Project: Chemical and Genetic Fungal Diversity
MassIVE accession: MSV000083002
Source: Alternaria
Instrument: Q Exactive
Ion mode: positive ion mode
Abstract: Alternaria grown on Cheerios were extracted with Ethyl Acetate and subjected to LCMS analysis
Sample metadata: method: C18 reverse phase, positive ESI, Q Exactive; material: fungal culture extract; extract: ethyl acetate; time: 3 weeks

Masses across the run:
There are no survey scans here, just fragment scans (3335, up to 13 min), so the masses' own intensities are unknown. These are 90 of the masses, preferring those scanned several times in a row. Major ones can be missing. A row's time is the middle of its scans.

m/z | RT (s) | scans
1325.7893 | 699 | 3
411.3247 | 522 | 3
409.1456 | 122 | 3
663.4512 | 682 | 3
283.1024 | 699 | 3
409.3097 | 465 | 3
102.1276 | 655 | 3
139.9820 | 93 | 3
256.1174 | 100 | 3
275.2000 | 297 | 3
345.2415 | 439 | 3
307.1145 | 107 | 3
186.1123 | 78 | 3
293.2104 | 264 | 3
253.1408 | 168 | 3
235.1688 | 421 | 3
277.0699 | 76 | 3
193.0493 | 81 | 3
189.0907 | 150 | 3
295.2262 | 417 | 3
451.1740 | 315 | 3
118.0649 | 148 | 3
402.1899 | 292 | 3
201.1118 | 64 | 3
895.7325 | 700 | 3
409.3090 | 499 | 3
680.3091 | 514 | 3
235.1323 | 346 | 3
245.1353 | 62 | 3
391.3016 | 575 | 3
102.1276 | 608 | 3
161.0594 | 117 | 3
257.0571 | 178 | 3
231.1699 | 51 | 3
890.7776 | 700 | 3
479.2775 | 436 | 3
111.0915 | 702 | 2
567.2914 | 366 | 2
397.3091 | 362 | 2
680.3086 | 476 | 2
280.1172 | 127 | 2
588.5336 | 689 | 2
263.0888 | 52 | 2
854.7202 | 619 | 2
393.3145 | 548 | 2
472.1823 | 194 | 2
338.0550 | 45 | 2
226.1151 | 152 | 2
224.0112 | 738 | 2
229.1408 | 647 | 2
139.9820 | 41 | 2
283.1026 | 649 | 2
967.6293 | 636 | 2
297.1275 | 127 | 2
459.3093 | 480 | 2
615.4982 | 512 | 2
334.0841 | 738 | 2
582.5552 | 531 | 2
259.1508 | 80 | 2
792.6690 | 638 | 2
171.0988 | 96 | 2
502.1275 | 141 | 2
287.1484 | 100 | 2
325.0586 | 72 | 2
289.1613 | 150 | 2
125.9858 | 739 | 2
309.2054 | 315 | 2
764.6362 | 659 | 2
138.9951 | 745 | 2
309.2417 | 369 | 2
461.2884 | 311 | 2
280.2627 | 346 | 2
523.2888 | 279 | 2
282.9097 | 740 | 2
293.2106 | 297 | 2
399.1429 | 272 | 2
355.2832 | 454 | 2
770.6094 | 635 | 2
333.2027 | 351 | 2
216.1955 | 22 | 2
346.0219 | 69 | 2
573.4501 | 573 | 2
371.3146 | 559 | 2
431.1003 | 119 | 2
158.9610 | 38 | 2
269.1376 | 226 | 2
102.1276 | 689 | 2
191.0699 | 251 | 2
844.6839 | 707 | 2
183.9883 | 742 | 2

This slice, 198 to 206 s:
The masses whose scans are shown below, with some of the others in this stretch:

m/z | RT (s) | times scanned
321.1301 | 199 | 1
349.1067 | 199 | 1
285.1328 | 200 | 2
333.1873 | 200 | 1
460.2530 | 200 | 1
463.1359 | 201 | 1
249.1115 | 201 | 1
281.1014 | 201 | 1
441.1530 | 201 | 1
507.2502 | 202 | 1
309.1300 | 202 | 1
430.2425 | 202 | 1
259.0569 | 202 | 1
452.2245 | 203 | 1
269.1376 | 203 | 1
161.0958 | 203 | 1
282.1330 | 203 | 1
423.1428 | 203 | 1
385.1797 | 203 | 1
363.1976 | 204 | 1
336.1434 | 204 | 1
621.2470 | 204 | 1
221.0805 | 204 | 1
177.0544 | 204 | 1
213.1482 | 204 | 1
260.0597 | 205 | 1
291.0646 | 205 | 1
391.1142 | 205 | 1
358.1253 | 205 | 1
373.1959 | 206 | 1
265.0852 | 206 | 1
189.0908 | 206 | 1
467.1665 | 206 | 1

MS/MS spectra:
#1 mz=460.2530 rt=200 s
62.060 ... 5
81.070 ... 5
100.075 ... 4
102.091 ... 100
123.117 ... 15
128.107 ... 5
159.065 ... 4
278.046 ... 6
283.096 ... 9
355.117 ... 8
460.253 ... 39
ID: C22H38NO9+; most likely C22H37NO9 as [M+H]+. No structure assigned. A better scan would help confirm this. Estimated probability 0.74.
Peak assignments:
  62.060: C2H8NO+
  81.070: C6H9+
  100.075: C5H10NO+
  102.091: C5H12NO+
  123.117: C9H15+
  128.107: C7H14NO+
  159.065: C7H11O4+
  460.253: C22H38NO9+ precursor
Ranked candidates for C22H37NO9 [M+H]+:
  COC(=O)CCC(=O)OCCOC(=O)CCC(=O)OCCN1C(C)(C)CC(O)CC1(C)C (in silico) 13%
  something else 87%

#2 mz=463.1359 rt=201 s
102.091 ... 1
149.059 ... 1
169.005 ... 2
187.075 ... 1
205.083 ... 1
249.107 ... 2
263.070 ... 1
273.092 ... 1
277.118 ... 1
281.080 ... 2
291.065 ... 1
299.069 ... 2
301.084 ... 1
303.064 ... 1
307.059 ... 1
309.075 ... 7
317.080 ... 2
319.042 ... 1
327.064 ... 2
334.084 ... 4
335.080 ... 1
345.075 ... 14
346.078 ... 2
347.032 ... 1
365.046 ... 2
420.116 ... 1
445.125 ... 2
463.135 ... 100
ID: Neutral losses: H2O to 445.125. Fragments with one fitting formula: 102.091 C5H12NO+. No confident formula. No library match.

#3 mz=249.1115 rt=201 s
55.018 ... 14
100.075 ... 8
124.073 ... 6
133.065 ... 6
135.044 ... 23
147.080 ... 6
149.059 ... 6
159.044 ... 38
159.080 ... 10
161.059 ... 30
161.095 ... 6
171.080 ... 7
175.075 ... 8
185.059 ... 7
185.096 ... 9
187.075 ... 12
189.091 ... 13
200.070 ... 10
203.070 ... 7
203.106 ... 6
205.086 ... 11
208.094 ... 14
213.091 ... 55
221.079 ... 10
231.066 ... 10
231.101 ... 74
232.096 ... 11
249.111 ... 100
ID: C14H17O4+; most likely C14H16O4 as [M+H]+. No structure assigned. Estimated probability 0.72.
Peak assignments:
  55.018: C3H3O+ loss of C11H14O3
  133.065: C9H9O+ loss of C5H8O3
  135.044: C8H7O2+ loss of C6H10O2
  147.080: C10H11O+ loss of C4H6O3
  149.059: C9H9O2+ loss of C5H8O2
  159.044: C10H7O2+ loss of C4H10O2
  159.080: C11H11O+ loss of C3H6O3
  161.059: C10H9O2+ loss of C4H8O2
  161.095: C11H13O+ loss of C3H4O3
  171.080: C12H11O+ loss of C2H6O3
  175.075: C11H11O2+ loss of C3H6O2
  185.059: C12H9O2+
  185.096: C13H13O+ loss of CH2O2 + H2O
  187.075: C12H11O2+ loss of C2H6O2
  189.091: C12H13O2+ loss of C2H4O2
  203.070: C12H11O3+ loss of C2H6O
  203.106: C13H15O2+ loss of CH2O2
  205.086: C12H13O3+ loss of C2H4O
  213.091: C14H13O2+ loss of 2 H2O
  231.101: C14H15O3+ loss of H2O
  249.111: C14H17O4+ precursor

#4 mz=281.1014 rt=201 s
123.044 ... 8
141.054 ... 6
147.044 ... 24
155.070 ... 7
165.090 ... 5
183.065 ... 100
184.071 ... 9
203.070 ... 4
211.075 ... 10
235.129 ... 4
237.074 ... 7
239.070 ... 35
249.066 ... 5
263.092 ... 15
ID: C14H17O6+; most likely C14H16O6 as [M+H]+. No structure assigned. Estimated probability 0.91.
Peak assignments:
  123.044: C7H7O2+ loss of C7H10O4
  141.054: C7H9O3+ loss of C7H8O3
  147.044: C9H7O2+ loss of C5H10O4
  155.070: C8H11O3+ loss of C6H6O3
  165.090: C10H13O2+ loss of C4H4O4
  183.065: C9H11O4+ loss of C5H6O2
  203.070: C12H11O3+ loss of C2H6O3
  237.074: C12H13O5+ loss of C2H4O
  263.092: C14H15O5+ loss of H2O

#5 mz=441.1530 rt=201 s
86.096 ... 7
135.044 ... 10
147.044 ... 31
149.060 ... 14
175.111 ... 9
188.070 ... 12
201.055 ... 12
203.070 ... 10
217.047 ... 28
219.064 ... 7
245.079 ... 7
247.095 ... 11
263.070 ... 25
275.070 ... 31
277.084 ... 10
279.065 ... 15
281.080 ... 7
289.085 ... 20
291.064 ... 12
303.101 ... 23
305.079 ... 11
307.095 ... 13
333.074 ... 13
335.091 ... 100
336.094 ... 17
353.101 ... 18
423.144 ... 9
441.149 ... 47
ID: Tentative composition C24H25O8+. This ion alone may not settle the call. Estimated probability 0.81.
Peak assignments:
  135.044: C8H7O2+
  147.044: C9H7O2+
  149.060: C9H9O2+
  175.111: C12H15O+
  201.055: C12H9O3+
  203.070: C12H11O3+
  219.064: C12H11O4+
  247.095: C14H15O4+ loss of C10H10O4
  263.070: C17H11O3+ loss of C7H14O5
  275.070: C18H11O3+ loss of C6H14O5
  279.065: C17H11O4+ loss of C7H14O4
  281.080: C17H13O4+ loss of C7H12O4
  289.085: C19H13O3+ loss of C5H12O5
  291.064: C18H11O4+ loss of C6H14O4
  303.101: C20H15O3+ loss of C4H10O5
  305.079: C19H13O4+ loss of C5H12O4
  307.095: C19H15O4+ loss of C5H10O4
  335.091: C20H15O5+ loss of C4H10O3
  353.101: C20H17O6+ loss of C4H8O2
  423.144: C24H23O7+ loss of H2O
  441.149: C24H25O8+ precursor

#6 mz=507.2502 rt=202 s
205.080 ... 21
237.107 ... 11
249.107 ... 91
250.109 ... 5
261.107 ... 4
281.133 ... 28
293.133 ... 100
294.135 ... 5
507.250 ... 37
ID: No confident formula. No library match.

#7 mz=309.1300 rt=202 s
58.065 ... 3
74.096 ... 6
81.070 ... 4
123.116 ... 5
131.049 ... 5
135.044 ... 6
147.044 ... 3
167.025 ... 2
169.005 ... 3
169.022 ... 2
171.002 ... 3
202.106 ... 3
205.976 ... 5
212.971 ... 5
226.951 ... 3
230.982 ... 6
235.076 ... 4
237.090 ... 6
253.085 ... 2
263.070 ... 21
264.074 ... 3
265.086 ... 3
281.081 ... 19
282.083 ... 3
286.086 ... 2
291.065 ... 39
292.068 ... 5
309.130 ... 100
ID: Tentative composition C14H22NaO6+. A better scan would help confirm this.

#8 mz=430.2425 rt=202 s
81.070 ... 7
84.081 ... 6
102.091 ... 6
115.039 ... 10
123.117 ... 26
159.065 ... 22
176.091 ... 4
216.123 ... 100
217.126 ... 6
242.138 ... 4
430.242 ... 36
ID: Likely COC(=O)CCC(=O)OCCN1C(C)(C)CC(OC(=O)CCC(=O)OC)CC1(C)C (C21H35NO8, [M+H]+). Estimated probability 0.78.
Peak assignments:
  81.070: C6H9+
  84.081: C5H10N+ tetrahydropyridinium (piperidine type)
  102.091: C5H12NO+
  115.039: C5H7O3+ (piece *C(=O)CCC(=O)OC)
  123.117: C9H15+
  159.065: C7H11O4+ (piece *CCOC(=O)CCC(=O)OC)
  176.091: C7H14NO4+
  216.123: C10H18NO4+
  242.138: C12H20NO4+ loss of C9H16O4
  430.242: C21H36NO8+ precursor
Ranked candidates for C21H35NO8 [M+H]+:
  COC(=O)CCC(=O)OCCN1C(C)(C)CC(OC(=O)CCC(=O)OC)CC1(C)C 78%
  something else 22%

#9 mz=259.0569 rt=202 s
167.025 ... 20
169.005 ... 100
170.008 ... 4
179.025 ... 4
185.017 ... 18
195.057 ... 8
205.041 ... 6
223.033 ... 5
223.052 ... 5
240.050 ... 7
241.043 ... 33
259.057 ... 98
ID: Tentatively Radicinin, CC=Cc1cc2c(c(=O)o1)C(=O)C(O)C(C)O2 (C12H12O5, [M+Na]+). This ion alone may not settle the call. Estimated probability 0.59.

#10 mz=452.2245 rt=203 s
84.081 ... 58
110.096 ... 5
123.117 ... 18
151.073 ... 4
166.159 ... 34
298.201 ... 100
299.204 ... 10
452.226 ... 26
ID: Appears at about the same time as scan 8, and together they fit one molecule, C21H35NO8, as [M+H]+ there and [M+Na]+ here. Tentatively COC(=O)CCC(=O)OCCN1C(C)(C)CC(OC(=O)CCC(=O)OC)CC1(C)C (C21H35NO8, [M+Na]+). Estimated probability 0.52.
Peak assignments:
  84.081: C5H10N+
  110.096: C7H12N+
  123.117: C9H15+
  151.073: C7H12NaO2+
  166.159: C11H20N+
  298.201: C16H28NO4+ loss of C5H7NaO4
  452.226: C21H35NNaO8+ precursor
Ranked candidates for C21H35NO8 [M+Na]+:
  COC(=O)CCC(=O)OCCN1C(C)(C)CC(OC(=O)CCC(=O)OC)CC1(C)C 52%
  something else 48%

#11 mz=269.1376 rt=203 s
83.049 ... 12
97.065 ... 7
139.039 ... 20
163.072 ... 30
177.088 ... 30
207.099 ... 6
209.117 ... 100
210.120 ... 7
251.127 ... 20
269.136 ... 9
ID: C14H21O5+; most likely C14H20O5 as [M+H]+. No structure assigned. A better scan would help confirm this. Estimated probability 0.93.
Peak assignments:
  83.049: C5H7O+ loss of C9H14O4
  97.065: C6H9O+ loss of C8H12O4
  139.039: C7H7O3+ loss of C7H14O2
  209.117: C12H17O3+ loss of C2H4O2
  251.127: C14H19O4+ loss of H2O
  269.136: C14H21O5+ precursor

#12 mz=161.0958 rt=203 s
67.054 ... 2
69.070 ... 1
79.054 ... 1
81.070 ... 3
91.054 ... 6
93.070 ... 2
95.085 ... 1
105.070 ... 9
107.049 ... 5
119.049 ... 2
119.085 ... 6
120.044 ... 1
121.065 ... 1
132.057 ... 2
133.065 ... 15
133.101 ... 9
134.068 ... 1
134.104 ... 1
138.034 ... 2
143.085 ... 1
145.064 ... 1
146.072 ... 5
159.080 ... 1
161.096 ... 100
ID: Composition C11H13O+; not identified further. Estimated probability 1.00.
Peak assignments:
  67.054: C5H7+ loss of C6H6O
  69.070: C5H9+ loss of C6H4O
  79.054: C6H7+ loss of C5H6O
  81.070: C6H9+ loss of C5H4O
  91.054: C7H7+ loss of C4H6O
  93.070: C7H9+ loss of C4H4O
  95.085: C7H11+ loss of C4H2O
  105.070: C8H9+ loss of C3H4O
  107.049: C7H7O+ loss of C4H6
  119.049: C8H7O+ loss of C3H6
  119.085: C9H11+ loss of C2H2O
  121.065: C8H9O+ loss of C3H4
  132.057: C9H8O+•
  133.065: C9H9O+ loss of C2H4
  133.101: C10H13+ loss of CO
  143.085: C11H11+ loss of H2O
  145.064: C10H9O+ loss of CH4
  146.072: C10H10O+•
  161.096: C11H13O+ precursor

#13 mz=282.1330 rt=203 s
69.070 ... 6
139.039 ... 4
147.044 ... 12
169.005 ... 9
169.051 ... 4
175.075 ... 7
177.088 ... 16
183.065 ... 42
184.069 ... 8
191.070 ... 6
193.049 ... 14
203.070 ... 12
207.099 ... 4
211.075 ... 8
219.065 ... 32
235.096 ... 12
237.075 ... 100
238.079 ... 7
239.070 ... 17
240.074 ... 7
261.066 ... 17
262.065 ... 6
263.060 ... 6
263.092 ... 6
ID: C14H20NO5+; most likely C14H16O5 as [M+NH4]+. No structure assigned. Estimated probability 0.90.
Peak assignments:
  69.070: C5H9+
  139.039: C7H7O3+ loss of C7H13NO2
  147.044: C9H7O2+ loss of C5H13NO3
  175.075: C11H11O2+ loss of C3H9NO3
  183.065: C9H11O4+ loss of C5H9NO
  191.070: C11H11O3+ loss of C3H9NO2
  193.049: C10H9O4+ loss of C4H11NO
  203.070: C12H11O3+
  211.075: C14H11O2+
  219.065: C12H11O4+
  235.096: C13H15O4+ loss of CH5NO
  237.075: C12H13O5+ loss of C2H7N

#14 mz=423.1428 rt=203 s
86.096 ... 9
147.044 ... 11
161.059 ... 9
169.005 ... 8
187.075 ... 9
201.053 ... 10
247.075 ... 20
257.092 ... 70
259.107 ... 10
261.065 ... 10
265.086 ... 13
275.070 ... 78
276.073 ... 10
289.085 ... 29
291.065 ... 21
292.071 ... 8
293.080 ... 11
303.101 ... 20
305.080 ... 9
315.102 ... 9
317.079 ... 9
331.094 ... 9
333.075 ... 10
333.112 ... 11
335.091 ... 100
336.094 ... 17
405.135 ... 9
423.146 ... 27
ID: Tentative composition C24H23O7+. Estimated probability 0.87.
Peak assignments:
  147.044: C9H7O2+
  161.059: C10H9O2+
  187.075: C12H11O2+
  201.053: C12H9O3+
  247.075: C17H11O2+ loss of C7H12O5
  265.086: C17H13O3+ loss of C7H10O4
  275.070: C18H11O3+ loss of C6H12O4
  289.085: C19H13O3+ loss of C5H10O4
  291.065: C18H11O4+ loss of C6H12O3
  293.080: C18H13O4+ loss of C6H10O3
  303.101: C20H15O3+ loss of C4H8O4
  305.080: C19H13O4+ loss of C5H10O3
  315.102: C21H15O3+ loss of C3H8O4
  317.079: C20H13O4+ loss of C4H10O3
  333.075: C20H13O5+ loss of C4H10O2
  333.112: C21H17O4+ loss of C3H6O3
  335.091: C20H15O5+ loss of C4H8O2
  423.146: C24H23O7+ precursor

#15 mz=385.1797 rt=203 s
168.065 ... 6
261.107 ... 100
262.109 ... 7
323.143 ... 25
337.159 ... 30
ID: Tentative composition C13H26N6NaO6+. Estimated probability 0.67.
Peak assignments:
  168.065: C8H10NO3+
  261.107: C8H15N5O5+•
  323.143: C11H20N6NaO4+ loss of C2H6O2
  337.159: C12H22N6NaO4+ loss of CH4O2
Ranked candidates for C13H26N6O6 [M+Na]+:
  COCN(COC)c1nc(N(CO)CO)nc(N(COC)COC)n1 32%
  COCN(CO)c1nc(N(CO)COC)nc(N(COC)COC)n1 12%
  something else 56%

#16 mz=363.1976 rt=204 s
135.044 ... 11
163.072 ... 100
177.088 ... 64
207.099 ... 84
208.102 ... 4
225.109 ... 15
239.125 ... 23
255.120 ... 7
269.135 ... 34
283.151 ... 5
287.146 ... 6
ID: C13H27N6O6+; most likely C13H26N6O6 as [M+H]+. No structure assigned. Estimated probability 0.93. Class: Organonitrogen compounds.
Peak assignments:
  135.044: C8H7O2+
  163.072: C6H7N6+
  177.088: C7H9N6+
  269.135: C10H17N6O3+
  283.151: C11H19N6O3+
  287.146: C10H19N6O4+ loss of C3H8O2
Ranked candidates for C13H26N6O6 [M+H]+:
  COCN(CO)c1nc(N(CO)COC)nc(N(COC)COC)n1 46%
  COCN(COC)c1nc(N(CO)CO)nc(N(COC)COC)n1 23%
  something else 31%

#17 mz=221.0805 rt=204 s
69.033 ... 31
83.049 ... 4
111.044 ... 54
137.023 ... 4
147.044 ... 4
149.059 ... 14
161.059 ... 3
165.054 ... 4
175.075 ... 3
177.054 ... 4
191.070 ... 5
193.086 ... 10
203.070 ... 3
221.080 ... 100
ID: Composition C12H13O4+; not identified further. Estimated probability 0.99.
Peak assignments:
  69.033: C4H5O+ loss of C8H8O3
  83.049: C5H7O+ loss of C7H6O3
  111.044: C6H7O2+ loss of C6H6O2
  137.023: C7H5O3+ loss of C5H8O
  147.044: C9H7O2+ loss of C3H6O2
  149.059: C9H9O2+ loss of C3H4O2
  161.059: C10H9O2+ loss of C2H4O2
  165.054: C9H9O3+ loss of C3H4O
  175.075: C11H11O2+ loss of CH2O2
  177.054: C10H9O3+ loss of C2H4O
  191.070: C11H11O3+ loss of CH2O
  193.086: C11H13O3+ loss of CO
  203.070: C12H11O3+ loss of H2O
  221.080: C12H13O4+ precursor

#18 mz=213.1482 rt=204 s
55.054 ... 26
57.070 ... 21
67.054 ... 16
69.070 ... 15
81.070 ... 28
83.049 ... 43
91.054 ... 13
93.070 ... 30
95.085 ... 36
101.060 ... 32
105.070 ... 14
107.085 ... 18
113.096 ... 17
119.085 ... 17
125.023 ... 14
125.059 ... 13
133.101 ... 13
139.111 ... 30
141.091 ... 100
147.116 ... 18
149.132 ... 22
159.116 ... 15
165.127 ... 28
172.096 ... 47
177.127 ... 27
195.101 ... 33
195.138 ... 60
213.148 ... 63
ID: C12H21O3+; most likely C12H20O3 as [M+H]+. No structure assigned. Estimated probability 0.81.
Peak assignments:
  55.054: C4H7+ loss of C8H14O3
  57.070: C4H9+ loss of C8H12O3
  67.054: C5H7+ loss of C7H14O3
  69.070: C5H9+ loss of C7H12O3
  81.070: C6H9+ loss of C6H12O3
  83.049: C5H7O+ loss of C7H14O2
  91.054: C7H7+
  93.070: C7H9+ loss of C5H12O3
  95.085: C7H11+ loss of C5H10O3
  101.060: C5H9O2+ loss of C7H12O
  105.070: C8H9+
  107.085: C8H11+ loss of C4H10O3
  113.096: C7H13O+ loss of C5H8O2
  119.085: C9H11+
  125.059: C7H9O2+ loss of C5H12O
  133.101: C10H13+
  139.111: C9H15O+ loss of C3H6O2
  141.091: C8H13O2+ loss of C4H8O
  147.116: C11H15+
  149.132: C11H17+ loss of CH2O2 + H2O
  159.116: C12H15+ loss of 3 H2O
  165.127: C11H17O+ loss of CH4O2
  177.127: C12H17O+ loss of 2 H2O
  195.138: C12H19O2+ loss of H2O
  213.148: C12H21O3+ precursor

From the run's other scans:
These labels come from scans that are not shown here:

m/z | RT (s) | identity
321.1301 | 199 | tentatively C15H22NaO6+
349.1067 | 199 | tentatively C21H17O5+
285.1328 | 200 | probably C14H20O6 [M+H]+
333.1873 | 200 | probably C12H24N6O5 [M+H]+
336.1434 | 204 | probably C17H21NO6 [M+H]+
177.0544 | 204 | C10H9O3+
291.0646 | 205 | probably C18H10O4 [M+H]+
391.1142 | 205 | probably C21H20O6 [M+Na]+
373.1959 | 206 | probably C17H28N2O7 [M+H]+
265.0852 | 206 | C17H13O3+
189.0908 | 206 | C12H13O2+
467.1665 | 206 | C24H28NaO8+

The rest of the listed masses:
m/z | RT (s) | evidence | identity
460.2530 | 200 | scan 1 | probably C22H37NO9 [M+H]+
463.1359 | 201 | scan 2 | unlabelled
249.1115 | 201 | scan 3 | probably C14H16O4 [M+H]+
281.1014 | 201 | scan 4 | probably C14H16O6 [M+H]+
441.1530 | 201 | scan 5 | tentatively C24H25O8+
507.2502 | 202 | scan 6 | unlabelled
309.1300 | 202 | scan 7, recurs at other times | tentatively C14H22NaO6+ (perhaps background, or a peak's tail)
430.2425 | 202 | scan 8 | likely COC(=O)CCC(=O)OCCN1C(C)(C)CC(OC(=O)CCC(=O)OC)CC1(C)C, C21H35NO8 [M+H]+, usually a lab contaminant
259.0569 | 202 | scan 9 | tentatively Radicinin, C12H12O5 [M+Na]+
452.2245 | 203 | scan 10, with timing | probably [M+Na]+ of the molecule that gives 430.2425 (C21H35NO8), usually a lab contaminant
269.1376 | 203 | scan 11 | probably C14H20O5 [M+H]+
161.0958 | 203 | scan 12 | C11H13O+
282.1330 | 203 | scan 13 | probably C14H16O5 [M+NH4]+
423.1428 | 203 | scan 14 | tentatively C24H23O7+
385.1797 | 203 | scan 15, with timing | probably [M+Na]+ of the molecule that gives 363.1976 (C13H26N6O6)
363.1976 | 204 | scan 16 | probably C13H26N6O6 [M+H]+
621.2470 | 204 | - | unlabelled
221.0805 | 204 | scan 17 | C12H13O4+
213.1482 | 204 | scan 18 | probably C12H20O3 [M+H]+
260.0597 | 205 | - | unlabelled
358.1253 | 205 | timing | probably [M+Na]+ of the molecule that gives 336.1434 (C17H21NO6)

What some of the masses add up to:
- At 202 s, 2 masses probably come from one molecule, likely COC(=O)CCC(=O)OCCN1C(C)(C)CC(OC(=O)CCC(=O)OC)CC1(C)C (C21H35NO8), usually a lab contaminant: 430.2425 [M+H]+ and 452.2245 [M+Na]+.
- At 204 s, 2 masses probably come from one molecule, C13H26N6O6: 363.1976 [M+H]+ and 385.1797 [M+Na]+.
- At 204 s, 2 masses probably come from one molecule, C17H21NO6: 336.1434 [M+H]+ and 358.1253 [M+Na]+.